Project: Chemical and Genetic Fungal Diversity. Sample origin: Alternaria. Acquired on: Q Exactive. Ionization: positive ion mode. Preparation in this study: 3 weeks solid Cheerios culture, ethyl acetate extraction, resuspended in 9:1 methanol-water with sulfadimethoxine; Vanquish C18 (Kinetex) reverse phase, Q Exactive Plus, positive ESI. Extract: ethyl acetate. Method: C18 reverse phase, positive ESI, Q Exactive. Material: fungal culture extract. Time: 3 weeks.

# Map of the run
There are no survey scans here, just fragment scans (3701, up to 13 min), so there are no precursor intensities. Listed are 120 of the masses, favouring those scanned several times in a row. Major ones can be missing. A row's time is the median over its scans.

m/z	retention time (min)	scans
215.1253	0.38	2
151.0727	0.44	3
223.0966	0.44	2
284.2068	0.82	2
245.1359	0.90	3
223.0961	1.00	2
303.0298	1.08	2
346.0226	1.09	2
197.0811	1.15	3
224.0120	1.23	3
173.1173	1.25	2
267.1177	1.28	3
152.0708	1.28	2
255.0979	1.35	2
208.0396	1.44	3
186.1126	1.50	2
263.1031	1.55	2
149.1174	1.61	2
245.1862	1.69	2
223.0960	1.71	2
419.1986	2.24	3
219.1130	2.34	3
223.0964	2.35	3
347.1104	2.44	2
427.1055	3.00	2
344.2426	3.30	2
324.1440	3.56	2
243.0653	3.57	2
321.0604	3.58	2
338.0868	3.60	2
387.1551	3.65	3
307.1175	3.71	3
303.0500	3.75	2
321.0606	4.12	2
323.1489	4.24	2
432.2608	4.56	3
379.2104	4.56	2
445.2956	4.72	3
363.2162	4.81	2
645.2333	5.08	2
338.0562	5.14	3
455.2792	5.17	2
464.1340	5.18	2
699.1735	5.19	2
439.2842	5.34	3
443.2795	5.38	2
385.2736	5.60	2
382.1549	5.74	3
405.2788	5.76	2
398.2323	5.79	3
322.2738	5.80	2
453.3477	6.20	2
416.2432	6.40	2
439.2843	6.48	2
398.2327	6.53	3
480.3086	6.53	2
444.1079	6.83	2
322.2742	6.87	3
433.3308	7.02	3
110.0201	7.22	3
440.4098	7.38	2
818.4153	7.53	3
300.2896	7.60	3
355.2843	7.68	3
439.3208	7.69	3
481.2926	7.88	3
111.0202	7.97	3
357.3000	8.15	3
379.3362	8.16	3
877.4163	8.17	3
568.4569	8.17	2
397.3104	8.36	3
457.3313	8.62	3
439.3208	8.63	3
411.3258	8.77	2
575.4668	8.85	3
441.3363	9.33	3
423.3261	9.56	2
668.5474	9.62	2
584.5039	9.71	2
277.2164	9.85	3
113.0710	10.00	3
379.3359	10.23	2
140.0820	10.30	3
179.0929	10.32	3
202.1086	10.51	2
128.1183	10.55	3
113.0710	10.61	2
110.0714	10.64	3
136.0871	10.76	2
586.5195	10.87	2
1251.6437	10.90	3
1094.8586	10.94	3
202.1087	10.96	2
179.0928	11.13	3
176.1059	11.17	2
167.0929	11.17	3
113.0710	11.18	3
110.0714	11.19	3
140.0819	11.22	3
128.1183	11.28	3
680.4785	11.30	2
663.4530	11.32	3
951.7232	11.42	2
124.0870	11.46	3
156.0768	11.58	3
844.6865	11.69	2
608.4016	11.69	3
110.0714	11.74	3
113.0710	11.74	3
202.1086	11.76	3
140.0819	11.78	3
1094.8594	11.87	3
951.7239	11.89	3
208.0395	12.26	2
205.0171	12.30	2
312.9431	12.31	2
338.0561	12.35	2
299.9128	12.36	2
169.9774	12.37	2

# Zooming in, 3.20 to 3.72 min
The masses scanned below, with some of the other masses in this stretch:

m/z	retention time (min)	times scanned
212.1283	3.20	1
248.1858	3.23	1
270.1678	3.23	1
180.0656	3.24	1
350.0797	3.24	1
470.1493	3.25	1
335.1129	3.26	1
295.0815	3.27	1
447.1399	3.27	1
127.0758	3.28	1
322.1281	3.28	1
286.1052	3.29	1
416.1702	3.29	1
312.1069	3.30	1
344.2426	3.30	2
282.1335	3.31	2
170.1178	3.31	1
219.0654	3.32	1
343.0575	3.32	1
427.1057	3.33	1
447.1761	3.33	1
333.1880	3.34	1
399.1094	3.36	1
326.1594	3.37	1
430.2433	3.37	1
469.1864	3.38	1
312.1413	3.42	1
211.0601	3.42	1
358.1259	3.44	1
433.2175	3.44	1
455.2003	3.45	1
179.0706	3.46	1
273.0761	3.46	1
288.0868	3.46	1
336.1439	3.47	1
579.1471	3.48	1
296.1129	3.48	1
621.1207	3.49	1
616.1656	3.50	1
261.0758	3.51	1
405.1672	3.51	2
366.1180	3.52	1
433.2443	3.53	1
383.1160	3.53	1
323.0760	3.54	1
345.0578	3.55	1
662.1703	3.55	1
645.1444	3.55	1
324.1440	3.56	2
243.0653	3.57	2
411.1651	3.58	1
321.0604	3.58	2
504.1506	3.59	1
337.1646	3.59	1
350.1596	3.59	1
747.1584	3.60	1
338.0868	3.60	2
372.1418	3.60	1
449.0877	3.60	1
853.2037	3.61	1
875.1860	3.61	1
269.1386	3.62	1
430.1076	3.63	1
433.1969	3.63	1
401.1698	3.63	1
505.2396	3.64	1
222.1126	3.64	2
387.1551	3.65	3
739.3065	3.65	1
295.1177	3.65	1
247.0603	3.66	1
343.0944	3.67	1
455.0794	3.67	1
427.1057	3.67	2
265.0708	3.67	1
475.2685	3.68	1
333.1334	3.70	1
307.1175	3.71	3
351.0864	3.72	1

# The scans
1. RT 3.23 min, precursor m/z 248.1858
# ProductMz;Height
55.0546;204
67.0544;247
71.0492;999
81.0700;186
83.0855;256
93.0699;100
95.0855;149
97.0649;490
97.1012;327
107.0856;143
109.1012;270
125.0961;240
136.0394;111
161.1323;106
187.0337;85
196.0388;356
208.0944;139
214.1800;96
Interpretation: Likely formula C12H22O4 ([M+NH4]+, ion C12H26NO4+). (p = 0.90).
Fragment ions:
55.0546: C4H7+
67.0544: C5H7+
71.0492: C4H7O+
81.0700: C6H9+
83.0855: C6H11+
93.0699: C7H9+
95.0855: C7H11+
97.0649: C6H9O+
97.1012: C7H13+
107.0856: C8H11+
109.1012: C8H13+
125.0961: C8H13O+

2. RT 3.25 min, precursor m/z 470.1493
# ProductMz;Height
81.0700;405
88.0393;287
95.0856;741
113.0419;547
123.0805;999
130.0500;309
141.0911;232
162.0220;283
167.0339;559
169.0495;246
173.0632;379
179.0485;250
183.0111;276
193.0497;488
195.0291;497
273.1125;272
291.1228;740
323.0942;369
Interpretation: Likely formula C21H27NO9S ([M+H]+, ion C21H28NO9S+). (p = 0.99). Likely class: Carboxylic acids and derivatives.
Chance of each structure for C21H27NO9S [M+H]+:
CC(=O)NC(CS(=O)C1CCCC(C)OC(=O)Cc2cc(O)cc(O)c2C(=O)C1)C(=O)O (in silico) (0.21)
something else (0.79)
Fragment ions:
81.0700: C6H9+
88.0393: C3H6NO2+
95.0856: C7H11+
113.0419: C6H9S+
123.0805: C8H11O+
130.0500: C5H8NO3+
141.0911: C8H13O2+
162.0220: C5H8NO3S+
167.0339: C8H7O4+
169.0495: C8H9O4+
173.0632: C8H13O2S+
179.0485: C13H7O+
183.0111: C8H7O3S+
193.0497: C10H9O4+
195.0291: C9H7O5+
273.1125: C16H17O4+
291.1228: C16H19O5+
323.0942: C16H19O5S+

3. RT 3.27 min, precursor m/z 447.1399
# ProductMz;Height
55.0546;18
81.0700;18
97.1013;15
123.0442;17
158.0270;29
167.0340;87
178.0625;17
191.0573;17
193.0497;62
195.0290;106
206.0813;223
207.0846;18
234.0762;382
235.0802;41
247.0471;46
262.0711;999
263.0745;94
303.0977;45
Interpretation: Putatively Trichodermamide C (C21H22N2O9, [M+H]+): COc1ccc2cc(N(C)C(=O)C3=NOC4C(O)C=CC(O)C4(O)C3)c(=O)oc2c1OC.
Fragment ions:
123.0442: C7H7O2+
193.0497: C10H9O4+
206.0813: C11H12NO3+
234.0762: C12H12NO4+
262.0711: C13H12NO5+
303.0977: C15H15N2O5+

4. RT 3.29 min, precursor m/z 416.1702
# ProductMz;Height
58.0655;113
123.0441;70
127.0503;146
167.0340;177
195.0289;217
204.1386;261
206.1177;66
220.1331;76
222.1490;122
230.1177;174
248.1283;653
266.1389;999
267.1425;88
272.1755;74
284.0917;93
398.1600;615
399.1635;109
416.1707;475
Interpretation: Likely formula C22H25NO7 ([M+H]+, ion C22H26NO7+). (p = 0.93).
Fragment ions:
58.0655: C3H8N+
123.0441: C7H7O2+
167.0340: C8H7O4+
195.0289: C9H7O5+
204.1386: C13H18NO+
206.1177: C12H16NO2+
220.1331: C13H18NO2+
222.1490: C13H20NO2+
230.1177: C14H16NO2+
248.1283: C14H18NO3+
266.1389: C14H20NO4+
284.0917: C16H14NO4+
398.1600: C22H24NO6+ loss of H2O
416.1707: C22H26NO7+ precursor

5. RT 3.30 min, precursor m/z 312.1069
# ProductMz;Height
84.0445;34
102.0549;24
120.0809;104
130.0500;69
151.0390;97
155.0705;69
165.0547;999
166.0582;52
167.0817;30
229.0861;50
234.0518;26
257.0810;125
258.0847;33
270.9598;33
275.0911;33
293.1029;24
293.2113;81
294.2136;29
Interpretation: Likely formula C14H17NO7 ([M+H]+, ion C14H18NO7+). A better scan would help confirm this. (p = 0.75).
Fragment ions:
120.0809: C8H10N+
130.0500: C5H8NO3+
151.0390: C8H7O3+
155.0705: C8H11O3+
165.0547: C9H9O3+

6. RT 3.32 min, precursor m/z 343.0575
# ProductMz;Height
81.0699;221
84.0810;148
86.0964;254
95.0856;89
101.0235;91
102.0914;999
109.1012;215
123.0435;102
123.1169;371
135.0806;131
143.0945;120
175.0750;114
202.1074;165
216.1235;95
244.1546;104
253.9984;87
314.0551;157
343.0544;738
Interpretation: By mass alone: 135.0806 C9H11O+, 123.1169 C9H15+, 109.1012 C8H13+, 102.0914 C5H12NO+, 101.0235 C4H5O3+, 95.0856 C7H11+, 86.0964 C5H12N+, 84.0810 C5H10N+, 81.0699 C6H9+. Often a marker: 86.0964 (leucine or isoleucine immonium); isomers are possible. Candidate ion formulas, none certain: C11H16N2NaO7S+, score 0.13.

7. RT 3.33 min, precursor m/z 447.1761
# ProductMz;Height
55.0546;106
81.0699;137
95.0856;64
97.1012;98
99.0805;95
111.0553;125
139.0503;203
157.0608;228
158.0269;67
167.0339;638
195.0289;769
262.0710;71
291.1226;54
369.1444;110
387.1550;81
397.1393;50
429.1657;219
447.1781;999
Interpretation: Likely formula C22H26N2O8 ([M+H]+, ion C22H27N2O8+). (p = 0.95).
Fragment ions:
55.0546: C4H7+
81.0699: C6H9+
95.0856: C7H11+
97.1012: C7H13+
99.0805: C6H11O+
111.0553: C5H7N2O+
139.0503: C6H7N2O2+
157.0608: C6H9N2O3+
167.0339: C8H7O4+
195.0289: C9H7O5+
262.0710: C13H12NO5+
291.1226: C16H19O5+
369.1444: C20H21N2O5+ loss of C2H6O3
387.1550: C20H23N2O6+ loss of C2H4O2
397.1393: C21H21N2O6+
429.1657: C22H25N2O7+ loss of H2O
447.1781: C22H27N2O8+ precursor

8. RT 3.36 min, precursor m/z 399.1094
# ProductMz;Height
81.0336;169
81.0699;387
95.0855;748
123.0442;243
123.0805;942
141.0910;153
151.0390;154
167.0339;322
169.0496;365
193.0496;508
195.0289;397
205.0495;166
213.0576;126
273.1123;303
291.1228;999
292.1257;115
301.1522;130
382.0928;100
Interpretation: Likely formula C18H22O8S ([M+H]+, ion C18H23O8S+). (p = 0.97). Likely class: Macrolides and analogues.
Chance of each structure for C18H22O8S [M+H]+:
CC1CCCC(S(=O)CC(=O)O)CC(=O)c2c(O)cc(O)cc2CC(=O)O1 (in silico) (0.11)
CC1CCCC(SC(O)C(=O)O)CC(=O)c2c(O)cc(O)cc2CC(=O)O1 (in silico) (0.04)
something else (0.85)
Fragment ions:
81.0336: C5H5O+
81.0699: C6H9+
95.0855: C7H11+
123.0442: C7H7O2+
123.0805: C8H11O+
141.0910: C8H13O2+
151.0390: C8H7O3+
167.0339: C8H7O4+
169.0496: C8H9O4+
193.0496: C10H9O4+
195.0289: C9H7O5+
205.0495: C11H9O4+
213.0576: C10H13O3S+
273.1123: C16H17O4+
291.1228: C16H19O5+

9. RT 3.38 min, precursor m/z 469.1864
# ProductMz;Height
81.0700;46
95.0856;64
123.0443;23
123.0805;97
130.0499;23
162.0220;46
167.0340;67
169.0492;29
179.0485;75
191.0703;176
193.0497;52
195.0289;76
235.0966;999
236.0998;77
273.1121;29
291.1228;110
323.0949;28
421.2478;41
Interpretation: Ion formula C26H29O8+; adduct and structure open. (p = 0.98).
Fragment ions:
81.0700: C6H9+
95.0856: C7H11+
123.0805: C8H11O+
167.0340: C8H7O4+
179.0485: C13H7O+
191.0703: C11H11O3+
193.0497: C10H9O4+
195.0289: C9H7O5+
235.0966: C13H15O4+
291.1228: C16H19O5+

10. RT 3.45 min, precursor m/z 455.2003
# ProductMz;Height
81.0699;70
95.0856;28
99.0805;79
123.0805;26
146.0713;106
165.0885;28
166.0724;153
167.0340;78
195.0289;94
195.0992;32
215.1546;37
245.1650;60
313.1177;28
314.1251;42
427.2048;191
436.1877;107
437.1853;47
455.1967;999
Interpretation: Mass differences fit CO to 427.2048. By mass alone: 166.0724 C6H8N5O+, 146.0713 C8H8N3+, 123.0805 C8H11O+, 99.0805 C6H11O+, 95.0856 C7H11+, 81.0699 C6H9+.

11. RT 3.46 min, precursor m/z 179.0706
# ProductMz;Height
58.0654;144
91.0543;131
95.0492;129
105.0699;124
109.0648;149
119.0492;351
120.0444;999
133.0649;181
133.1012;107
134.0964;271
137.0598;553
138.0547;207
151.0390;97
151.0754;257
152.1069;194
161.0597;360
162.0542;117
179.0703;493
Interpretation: Likely formula C10H10O3 ([M+H]+, ion C10H11O3+). (p = 0.87).
Fragment ions:
91.0543: C7H7+ loss of C3H4O3
95.0492: C6H7O+ loss of C4H4O2
105.0699: C8H9+ loss of C2H2O3
109.0648: C7H9O+ loss of C3H2O2
119.0492: C8H7O+ loss of C2H4O2
133.0649: C9H9O+ loss of CH2O2
137.0598: C8H9O2+ loss of C2H2O
151.0390: C8H7O3+ loss of C2H4
151.0754: C9H11O2+ loss of CO
161.0597: C10H9O2+ loss of H2O
179.0703: C10H11O3+ precursor

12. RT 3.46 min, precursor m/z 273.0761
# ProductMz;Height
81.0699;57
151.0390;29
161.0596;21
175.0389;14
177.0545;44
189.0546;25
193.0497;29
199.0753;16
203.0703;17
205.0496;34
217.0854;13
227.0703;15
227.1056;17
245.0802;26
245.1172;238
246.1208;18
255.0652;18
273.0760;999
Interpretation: Likely formula C15H12O5 ([M+H]+, ion C15H13O5+).

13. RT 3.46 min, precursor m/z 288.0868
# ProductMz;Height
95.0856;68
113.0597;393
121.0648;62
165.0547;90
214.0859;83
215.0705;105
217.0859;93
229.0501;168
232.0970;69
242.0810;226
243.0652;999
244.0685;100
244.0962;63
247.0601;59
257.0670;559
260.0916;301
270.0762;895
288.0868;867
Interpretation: Likely formula C15H13NO5 ([M+H]+, ion C15H14NO5+). (p = 0.73).
Fragment ions:
113.0597: C6H9O2+
121.0648: C8H9O+
165.0547: C9H9O3+
214.0859: C13H12NO2+ loss of C2H2O3
215.0705: C13H11O3+ loss of C2H3NO2
217.0859: C13H13O3+ loss of C2HNO2
229.0501: C13H9O4+ loss of C2H5NO
232.0970: C13H14NO3+ loss of C2O2
242.0810: C14H12NO3+ loss of CH2O2
243.0652: C14H11O4+ loss of CH3NO
244.0962: C14H14NO3+ loss of CO2
247.0601: C13H11O5+ loss of C2H3N
260.0916: C14H14NO4+ loss of CO
270.0762: C15H12NO4+ loss of H2O
288.0868: C15H14NO5+ precursor

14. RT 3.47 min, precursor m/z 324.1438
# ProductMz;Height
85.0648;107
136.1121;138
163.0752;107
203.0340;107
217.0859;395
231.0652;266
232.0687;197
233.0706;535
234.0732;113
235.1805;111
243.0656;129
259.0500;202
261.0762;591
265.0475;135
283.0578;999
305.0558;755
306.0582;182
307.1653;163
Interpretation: Likely metal adduct ion. (p = 0.55)

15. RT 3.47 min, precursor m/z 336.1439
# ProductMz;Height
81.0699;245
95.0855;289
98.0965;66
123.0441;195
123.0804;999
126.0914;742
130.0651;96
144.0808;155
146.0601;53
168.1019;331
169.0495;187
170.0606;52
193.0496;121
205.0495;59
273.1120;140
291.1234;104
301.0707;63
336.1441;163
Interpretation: Likely formula C17H21NO6 ([M+H]+, ion C17H22NO6+). (p = 0.90).
Chance of each structure for C17H21NO6 [M+H]+:
CC1CCCC(NC=O)CC(=O)c2c(O)cc(O)cc2CC(=O)O1 (in silico) (0.22)
something else (0.78)
Fragment ions:
81.0699: C6H9+
95.0855: C7H11+
98.0965: C6H12N+
123.0441: C7H7O2+
123.0804: C8H11O+
126.0914: C7H12NO+
130.0651: C9H8N+
144.0808: C10H10N+
146.0601: C9H8NO+
168.1019: C9H14NO2+
169.0495: C8H9O4+
170.0606: C11H8NO+
193.0496: C10H9O4+
205.0495: C11H9O4+
273.1120: C16H17O4+ loss of CH5NO2
291.1234: C16H19O5+ loss of CH3NO
336.1441: C17H22NO6+ precursor

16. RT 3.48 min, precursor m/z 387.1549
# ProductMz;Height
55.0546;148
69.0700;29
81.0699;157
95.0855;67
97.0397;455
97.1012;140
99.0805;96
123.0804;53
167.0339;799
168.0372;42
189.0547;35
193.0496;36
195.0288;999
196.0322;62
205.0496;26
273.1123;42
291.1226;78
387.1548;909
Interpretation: Likely formula C20H22N2O6 ([M+H]+, ion C20H23N2O6+). (p = 0.85).
Fragment ions:
55.0546: C4H7+
81.0699: C6H9+
95.0855: C7H11+
97.0397: C4H5N2O+
97.1012: C7H13+
99.0805: C6H11O+
123.0804: C8H11O+
167.0339: C8H7O4+
195.0288: C9H7O5+
273.1123: C16H17O4+
291.1226: C16H19O5+ loss of C4H4N2O
387.1548: C20H23N2O6+ precursor

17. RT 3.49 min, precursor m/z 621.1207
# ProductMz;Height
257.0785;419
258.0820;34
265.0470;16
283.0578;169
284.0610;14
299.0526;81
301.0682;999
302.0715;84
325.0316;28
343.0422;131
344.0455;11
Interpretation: Tentative composition C29H26NaO14+. Another ion of the same compound would help confirm this. (p = 0.74).
Fragment ions:
257.0785: C13H14NaO4+
283.0578: C14H12NaO5+
299.0526: C14H12NaO6+
301.0682: C14H14NaO6+
343.0422: C15H12NaO8+

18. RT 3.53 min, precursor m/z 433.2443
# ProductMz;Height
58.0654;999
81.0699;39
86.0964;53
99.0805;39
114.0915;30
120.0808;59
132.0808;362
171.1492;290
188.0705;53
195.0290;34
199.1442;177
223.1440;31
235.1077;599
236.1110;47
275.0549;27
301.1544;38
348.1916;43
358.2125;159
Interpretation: Likely formula C22H32N4O5 ([M+H]+, ion C22H33N4O5+). (p = 0.93). Likely class: Carboxylic acids and derivatives.
Fragment ions:
58.0654: C3H8N+
86.0964: C5H12N+
120.0808: C8H10N+
132.0808: C9H10N+
171.1492: C9H19N2O+
188.0705: C11H10NO2+
199.1442: C10H19N2O2+
235.1077: C12H15N2O3+
348.1916: C18H26N3O4+ loss of C4H7NO
358.2125: C20H28N3O3+ loss of C2H5NO2

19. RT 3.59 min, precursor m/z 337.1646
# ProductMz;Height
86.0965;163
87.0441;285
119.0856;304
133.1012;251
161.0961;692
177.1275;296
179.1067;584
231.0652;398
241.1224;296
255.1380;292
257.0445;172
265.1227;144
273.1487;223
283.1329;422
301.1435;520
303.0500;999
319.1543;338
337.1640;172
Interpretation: Mass differences fit H2O to 319.1543, 2 H2O to 301.1435, 3 H2O to 283.1329, CH2O2 + H2O to 273.1487. By mass alone: 133.1012 C10H13+, 119.0856 C9H11+, 87.0441 C4H7O2+, 86.0965 C5H12N+. Often a marker: 86.0965 (leucine or isoleucine immonium); isomers are possible.

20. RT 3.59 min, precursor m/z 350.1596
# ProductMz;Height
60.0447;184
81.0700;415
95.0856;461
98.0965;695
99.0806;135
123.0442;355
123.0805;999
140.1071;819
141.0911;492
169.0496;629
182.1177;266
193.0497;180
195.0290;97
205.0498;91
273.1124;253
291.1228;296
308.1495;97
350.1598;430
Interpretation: Likely formula C18H23NO6 ([M+H]+, ion C18H24NO6+). (p = 0.93).
Fragment ions:
60.0447: C2H6NO+
81.0700: C6H9+
95.0856: C7H11+
98.0965: C6H12N+
99.0806: C6H11O+
123.0442: C7H7O2+
123.0805: C8H11O+
140.1071: C8H14NO+
141.0911: C8H13O2+
169.0496: C8H9O4+
182.1177: C10H16NO2+
193.0497: C10H9O4+
195.0290: C9H7O5+
205.0498: C11H9O4+
273.1124: C16H17O4+ loss of C2H7NO2
291.1228: C16H19O5+ loss of C2H5NO
308.1495: C16H22NO5+ loss of C2H2O
350.1598: C18H24NO6+ precursor

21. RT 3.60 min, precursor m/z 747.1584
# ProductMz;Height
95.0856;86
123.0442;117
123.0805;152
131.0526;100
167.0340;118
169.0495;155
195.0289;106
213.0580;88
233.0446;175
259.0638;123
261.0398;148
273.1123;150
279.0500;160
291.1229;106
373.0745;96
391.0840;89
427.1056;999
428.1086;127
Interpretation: By mass alone: 169.0495 C8H9O4+, 123.0805 C8H11O+, 123.0442 C7H7O2+, 95.0856 C7H11+.

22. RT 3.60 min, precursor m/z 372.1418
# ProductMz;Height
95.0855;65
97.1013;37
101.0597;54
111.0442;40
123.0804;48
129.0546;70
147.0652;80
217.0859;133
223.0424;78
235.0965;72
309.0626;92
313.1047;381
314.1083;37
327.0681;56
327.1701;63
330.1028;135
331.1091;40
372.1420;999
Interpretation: Comes out with scan 20, and together they fit one molecule, C18H23NO6, as [M+H]+ there and [M+Na]+ here. The ion is then C18H23NNaO6+.
Fragment ions:
95.0855: C7H11+
97.1013: C7H13+
101.0597: C5H9O2+
111.0442: C6H7O2+
123.0804: C8H11O+
129.0546: C6H9O3+
147.0652: C6H11O4+
217.0859: C13H13O3+
235.0965: C13H15O4+
313.1047: C16H18NaO5+ loss of C2H5NO
372.1420: C18H23NNaO6+ precursor

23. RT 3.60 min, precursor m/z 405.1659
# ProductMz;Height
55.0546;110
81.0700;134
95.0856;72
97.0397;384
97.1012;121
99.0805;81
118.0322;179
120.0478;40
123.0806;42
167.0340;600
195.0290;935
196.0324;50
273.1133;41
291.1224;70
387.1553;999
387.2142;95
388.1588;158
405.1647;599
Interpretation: Formula only (level 4): C20H24N2O7, [M+H]+.
Fragment ions:
55.0546: C4H7+
81.0700: C6H9+
95.0856: C7H11+
97.0397: C4H5N2O+
97.1012: C7H13+
99.0805: C6H11O+
123.0806: C8H11O+
167.0340: C8H7O4+
195.0290: C9H7O5+
273.1133: C16H17O4+
291.1224: C16H19O5+
387.1553: C20H23N2O6+ loss of H2O
405.1647: C20H25N2O7+ precursor

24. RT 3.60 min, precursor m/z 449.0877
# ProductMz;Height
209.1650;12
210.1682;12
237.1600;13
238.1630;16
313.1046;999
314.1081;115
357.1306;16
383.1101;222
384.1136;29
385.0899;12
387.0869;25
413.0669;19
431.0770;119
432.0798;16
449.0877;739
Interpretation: Tentatively Cyclosulfoxicurvularin, CC1CCCC2C(C(=O)c3c(O)cc(O)cc3CC(=O)O1)C(O)(C(=O)O)C[S+]2[O-] (C19H22O9S, [M+Na]+). (p = 0.67).
Chance of each structure for C19H22O9S [M+Na]+:
Cyclosulfoxicurvularin, CC1CCCC2C(C(=O)c3c(O)cc(O)cc3CC(=O)O1)C(O)(C(=O)O)C[S+]2[O-] (0.67)
CC1CCCC(S(=O)CC(=O)C(=O)O)CC(=O)c2c(O)cc(O)cc2CC(=O)O1 (in silico) (0.03)
something else (0.30)
Fragment ions:
313.1046: C16H18NaO5+
383.1101: C19H20NaO7+ loss of H2O2S
431.0770: C19H20NaO8S+ loss of H2O
449.0877: C19H22NaO9S+ precursor

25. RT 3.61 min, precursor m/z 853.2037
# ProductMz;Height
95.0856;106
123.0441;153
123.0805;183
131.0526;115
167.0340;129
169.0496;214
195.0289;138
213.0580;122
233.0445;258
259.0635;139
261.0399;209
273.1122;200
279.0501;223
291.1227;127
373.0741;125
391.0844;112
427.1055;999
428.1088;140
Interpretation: Elutes with scan 24, and together they fit one molecule, C19H22O9S, as [M+Na]+ there and [2M+H]+ here. So this ion is probably C38H45O18S2+.
Fragment ions:
95.0856: C7H11+
123.0441: C7H7O2+
123.0805: C8H11O+
131.0526: C6H11OS+
167.0340: C8H7O4+
169.0496: C8H9O4+
213.0580: C10H13O3S+
259.0635: C11H15O5S+
273.1122: C16H17O4+
291.1227: C16H19O5+
373.0741: C19H17O6S+
391.0844: C19H19O7S+
427.1055: C19H23O9S+

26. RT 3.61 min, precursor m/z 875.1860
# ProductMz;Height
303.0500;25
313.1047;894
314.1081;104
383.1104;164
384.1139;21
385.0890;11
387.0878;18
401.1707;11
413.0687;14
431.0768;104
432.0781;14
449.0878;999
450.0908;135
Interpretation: Elutes with scan 24, and together they fit one molecule, C19H22O9S, as [M+Na]+ there and [2M+Na]+ here. The ion is then C38H44NaO18S2+.

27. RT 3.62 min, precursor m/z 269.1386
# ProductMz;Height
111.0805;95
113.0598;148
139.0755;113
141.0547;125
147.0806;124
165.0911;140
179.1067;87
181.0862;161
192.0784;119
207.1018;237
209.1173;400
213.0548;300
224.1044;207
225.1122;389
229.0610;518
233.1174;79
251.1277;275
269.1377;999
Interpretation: Likely formula C14H20O5 ([M+H]+, ion C14H21O5+). (p = 0.96).
Chance of each structure for C14H20O5 [M+H]+:
COc1cc(C(C)=CC(C)(O)C(C)O)oc(=O)c1C (0.19)
something else (0.81)
Fragment ions:
111.0805: C7H11O+
113.0598: C6H9O2+
139.0755: C8H11O2+
141.0547: C7H9O3+
147.0806: C10H11O+
165.0911: C10H13O2+
179.1067: C11H15O2+ loss of C3H6O3
181.0862: C10H13O3+ loss of C4H8O2
192.0784: C11H12O3+•
207.1018: C12H15O3+ loss of C2H6O2
209.1173: C12H17O3+ loss of C2H4O2
224.1044: C12H16O4+•
225.1122: C12H17O4+ loss of C2H4O
233.1174: C14H17O3+ loss of 2 H2O
251.1277: C14H19O4+ loss of H2O
269.1377: C14H21O5+ precursor

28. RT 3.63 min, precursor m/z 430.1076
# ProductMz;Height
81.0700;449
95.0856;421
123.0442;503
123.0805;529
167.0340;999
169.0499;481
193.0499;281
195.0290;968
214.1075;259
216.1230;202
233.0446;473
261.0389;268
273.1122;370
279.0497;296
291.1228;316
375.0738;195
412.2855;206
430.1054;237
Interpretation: By mass alone: 169.0499 C8H9O4+, 123.0805 C8H11O+, 123.0442 C7H7O2+, 95.0856 C7H11+, 81.0700 C6H9+. Candidate ion formulas, none certain: C20H20N3O6S+, score 0.10.

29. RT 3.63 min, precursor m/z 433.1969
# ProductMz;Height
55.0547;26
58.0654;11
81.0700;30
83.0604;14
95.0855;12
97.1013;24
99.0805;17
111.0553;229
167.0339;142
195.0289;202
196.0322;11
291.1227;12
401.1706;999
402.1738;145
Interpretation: Likely formula C22H28N2O7 ([M+H]+, ion C22H29N2O7+). (p = 0.86).
Fragment ions:
111.0553: C5H7N2O+
167.0339: C8H7O4+
195.0289: C9H7O5+
401.1706: C21H25N2O6+ loss of CH4O

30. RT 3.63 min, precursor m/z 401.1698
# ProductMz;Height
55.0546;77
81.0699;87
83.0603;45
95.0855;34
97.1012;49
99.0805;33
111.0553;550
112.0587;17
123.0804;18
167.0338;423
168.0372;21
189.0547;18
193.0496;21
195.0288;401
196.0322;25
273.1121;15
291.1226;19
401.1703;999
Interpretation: Tentative composition C21H25N2O6+. A better scan would help confirm this. (p = 0.81).
Fragment ions:
55.0546: C4H7+
81.0699: C6H9+
83.0603: C4H7N2+
95.0855: C7H11+
97.1012: C7H13+
99.0805: C6H11O+
111.0553: C5H7N2O+
167.0338: C8H7O4+
195.0288: C9H7O5+
401.1703: C21H25N2O6+ precursor

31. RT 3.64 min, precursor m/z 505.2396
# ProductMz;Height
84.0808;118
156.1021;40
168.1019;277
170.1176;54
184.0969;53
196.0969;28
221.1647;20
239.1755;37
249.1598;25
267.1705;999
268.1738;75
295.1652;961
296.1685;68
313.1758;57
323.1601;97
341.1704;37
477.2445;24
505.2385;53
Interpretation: Candidate ion formulas, none certain: C22H37N2O11+, score 0.85. Top candidate: [M+H]+ of C22H36N2O11. Assuming C22H37N2O11+: assigned ions: 323.1601 C16H23N2O5+, 313.1758 C15H25N2O5+, 295.1652 C15H23N2O4+, 267.1705 C14H23N2O3+, 184.0969 C9H14NO3+, 170.1176 C9H16NO2+, 168.1019 C9H14NO2+, 84.0808 C5H10N+.

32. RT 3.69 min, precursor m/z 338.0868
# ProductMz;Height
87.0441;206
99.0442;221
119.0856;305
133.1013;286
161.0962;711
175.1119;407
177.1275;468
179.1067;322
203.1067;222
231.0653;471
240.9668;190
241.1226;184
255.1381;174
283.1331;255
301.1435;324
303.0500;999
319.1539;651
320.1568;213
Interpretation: Tentatively alternarian acid, COc1cc(O)c(C(=O)O)c(-c2c(C)cc(C(=O)O)oc2=O)c1 or a related isomer (C15H12O8, [M+NH4]+). (p = 0.51).
Chance of each structure for C15H12O8 [M+NH4]+:
alternarian acid, COc1cc(O)c(C(=O)O)c(-c2c(C)cc(C(=O)O)oc2=O)c1 (0.18)
COc1cc(O)cc(-c2c(C)cc(C(=O)O)oc2=O)c1C(=O)O (0.06)
COc1cc(O)c(C(=O)O)c(-c2c(C)cc(=O)oc2C(=O)O)c1 (0.04)
something else (0.72)
Fragment ions:
87.0441: C4H7O2+
99.0442: C5H7O2+
119.0856: C9H11+
133.1013: C10H13+
161.0962: C11H13O+
175.1119: C12H15O+
203.1067: C13H15O2+
231.0653: C13H11O4+
303.0500: C15H11O7+ loss of H2O + NH3

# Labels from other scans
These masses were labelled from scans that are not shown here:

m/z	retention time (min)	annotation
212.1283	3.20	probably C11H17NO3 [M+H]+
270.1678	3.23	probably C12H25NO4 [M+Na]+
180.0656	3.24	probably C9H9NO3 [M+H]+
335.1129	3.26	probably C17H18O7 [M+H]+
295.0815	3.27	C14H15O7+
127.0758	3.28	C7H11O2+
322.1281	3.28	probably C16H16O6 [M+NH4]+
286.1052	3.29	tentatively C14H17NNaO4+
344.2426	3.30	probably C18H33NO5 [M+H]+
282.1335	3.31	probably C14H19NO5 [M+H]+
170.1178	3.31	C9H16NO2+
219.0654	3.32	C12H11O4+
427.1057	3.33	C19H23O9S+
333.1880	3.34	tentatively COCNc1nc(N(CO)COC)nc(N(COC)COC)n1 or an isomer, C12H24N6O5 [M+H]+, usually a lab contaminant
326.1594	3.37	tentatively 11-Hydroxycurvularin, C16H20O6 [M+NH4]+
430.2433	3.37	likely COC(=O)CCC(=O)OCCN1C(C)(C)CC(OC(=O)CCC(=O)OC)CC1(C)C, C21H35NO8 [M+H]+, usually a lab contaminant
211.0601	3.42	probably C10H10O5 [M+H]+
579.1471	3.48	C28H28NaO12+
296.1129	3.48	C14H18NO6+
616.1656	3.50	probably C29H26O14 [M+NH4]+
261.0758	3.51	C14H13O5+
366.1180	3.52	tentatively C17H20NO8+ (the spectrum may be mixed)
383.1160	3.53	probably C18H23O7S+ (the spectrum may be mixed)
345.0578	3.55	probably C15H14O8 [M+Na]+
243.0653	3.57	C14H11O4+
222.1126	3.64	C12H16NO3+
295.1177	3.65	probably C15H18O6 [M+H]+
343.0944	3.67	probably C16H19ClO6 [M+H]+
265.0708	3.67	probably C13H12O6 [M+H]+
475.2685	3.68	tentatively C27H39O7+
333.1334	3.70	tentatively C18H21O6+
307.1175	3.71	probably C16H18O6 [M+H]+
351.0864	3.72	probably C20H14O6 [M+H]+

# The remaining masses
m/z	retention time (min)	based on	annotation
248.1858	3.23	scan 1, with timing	probably [M+H]+ of the molecule that gives 270.1678 (C12H25NO4)
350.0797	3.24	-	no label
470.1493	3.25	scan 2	probably C21H27NO9S [M+H]+
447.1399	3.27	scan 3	putatively Trichodermamide C, C21H22N2O9 [M+H]+
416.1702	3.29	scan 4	probably C22H25NO7 [M+H]+
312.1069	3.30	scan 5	probably C14H17NO7 [M+H]+
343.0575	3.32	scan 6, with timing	probably [M+K]+ of the molecule that gives 322.1281 (C16H16O6)
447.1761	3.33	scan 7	probably C22H26N2O8 [M+H]+
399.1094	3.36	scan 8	probably C18H22O8S [M+H]+
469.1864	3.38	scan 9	C26H29O8+
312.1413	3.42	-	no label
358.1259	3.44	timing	probably [M+Na]+ of the molecule that gives 336.1439 (C17H21NO6)
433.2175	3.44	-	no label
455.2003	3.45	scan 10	no label
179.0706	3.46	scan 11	probably C10H10O3 [M+H]+
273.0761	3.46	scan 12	probably C15H12O5 [M+H]+
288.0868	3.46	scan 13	probably C15H13NO5 [M+H]+
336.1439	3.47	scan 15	probably C17H21NO6 [M+H]+
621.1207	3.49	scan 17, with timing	probably [M+Na]+ of the molecule that gives 616.1656 (C29H26O14)
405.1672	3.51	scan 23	probably C20H24N2O7 [M+H]+
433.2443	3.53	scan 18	probably C22H32N4O5 [M+H]+
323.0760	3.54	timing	probably [M+H]+ of the molecule that gives 345.0578 (C15H14O8)
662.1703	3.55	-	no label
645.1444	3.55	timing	probably [2M+H]+ of the molecule that gives 345.0578 (C15H14O8)
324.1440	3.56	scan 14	probably a metal adduct ion
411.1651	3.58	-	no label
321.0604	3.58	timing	probably [M+H]+ of the molecule that gives 338.0868 (tentatively alternarian acid or an isomer)
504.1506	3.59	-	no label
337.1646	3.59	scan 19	no label
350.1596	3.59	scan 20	probably C18H23NO6 [M+H]+
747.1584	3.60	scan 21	no label
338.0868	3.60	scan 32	tentatively alternarian acid or an isomer, C15H12O8 [M+NH4]+
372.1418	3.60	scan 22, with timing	probably [M+Na]+ of the molecule that gives 350.1596 (C18H23NO6)
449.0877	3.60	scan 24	tentatively Cyclosulfoxicurvularin, C19H22O9S [M+Na]+
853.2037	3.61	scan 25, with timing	probably [2M+H]+ of the molecule that gives 449.0877 (tentatively Cyclosulfoxicurvularin)
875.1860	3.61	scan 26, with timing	probably [2M+Na]+ of the molecule that gives 449.0877 (tentatively Cyclosulfoxicurvularin)
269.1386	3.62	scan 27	probably C14H20O5 [M+H]+
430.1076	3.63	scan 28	no label
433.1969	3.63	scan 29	probably C22H28N2O7 [M+H]+
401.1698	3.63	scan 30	tentatively C21H25N2O6+
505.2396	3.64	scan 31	no label
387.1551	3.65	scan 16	probably C20H22N2O6 [M+H]+
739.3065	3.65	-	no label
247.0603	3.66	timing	probably [M+H-H2O]+ of the molecule that gives 265.0708 (C13H12O6)
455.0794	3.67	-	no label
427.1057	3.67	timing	probably [M+H]+ of the molecule that gives 449.0877 (tentatively Cyclosulfoxicurvularin)

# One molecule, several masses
- At 3.23 min, 2 masses probably come from one molecule, C12H25NO4: 270.1678 [M+Na]+ and 248.1858 [M+H]+.
- At 3.28 min, 2 masses probably come from one molecule, C16H16O6: 322.1281 [M+NH4]+ and 343.0575 [M+K]+.
- At 3.47 min, 2 masses probably come from one molecule, C17H21NO6: 336.1439 [M+H]+ and 358.1259 [M+Na]+.
- At 3.50 min, 2 masses probably come from one molecule, C29H26O14: 616.1656 [M+NH4]+ and 621.1207 [M+Na]+.
- At 3.55 min, 3 masses probably come from one molecule, C15H14O8: 345.0578 [M+Na]+, 323.0760 [M+H]+ and 645.1444 [2M+H]+.
- At 3.59 min, 2 masses probably come from one molecule, C18H23NO6: 350.1596 [M+H]+ and 372.1418 [M+Na]+.
- At 3.60 min, 2 masses probably come from one molecule, tentatively alternarian acid or an isomer (C15H12O8): 338.0868 [M+NH4]+ and 321.0604 [M+H]+.
- At 3.60 min, 4 masses probably come from one molecule, tentatively Cyclosulfoxicurvularin (C19H22O9S): 449.0877 [M+Na]+, 427.1057 [M+H]+, 853.2037 [2M+H]+ and 875.1860 [2M+Na]+.
- At 3.67 min, 2 masses probably come from one molecule, C13H12O6: 265.0708 [M+H]+ and 247.0603 [M+H-H2O]+.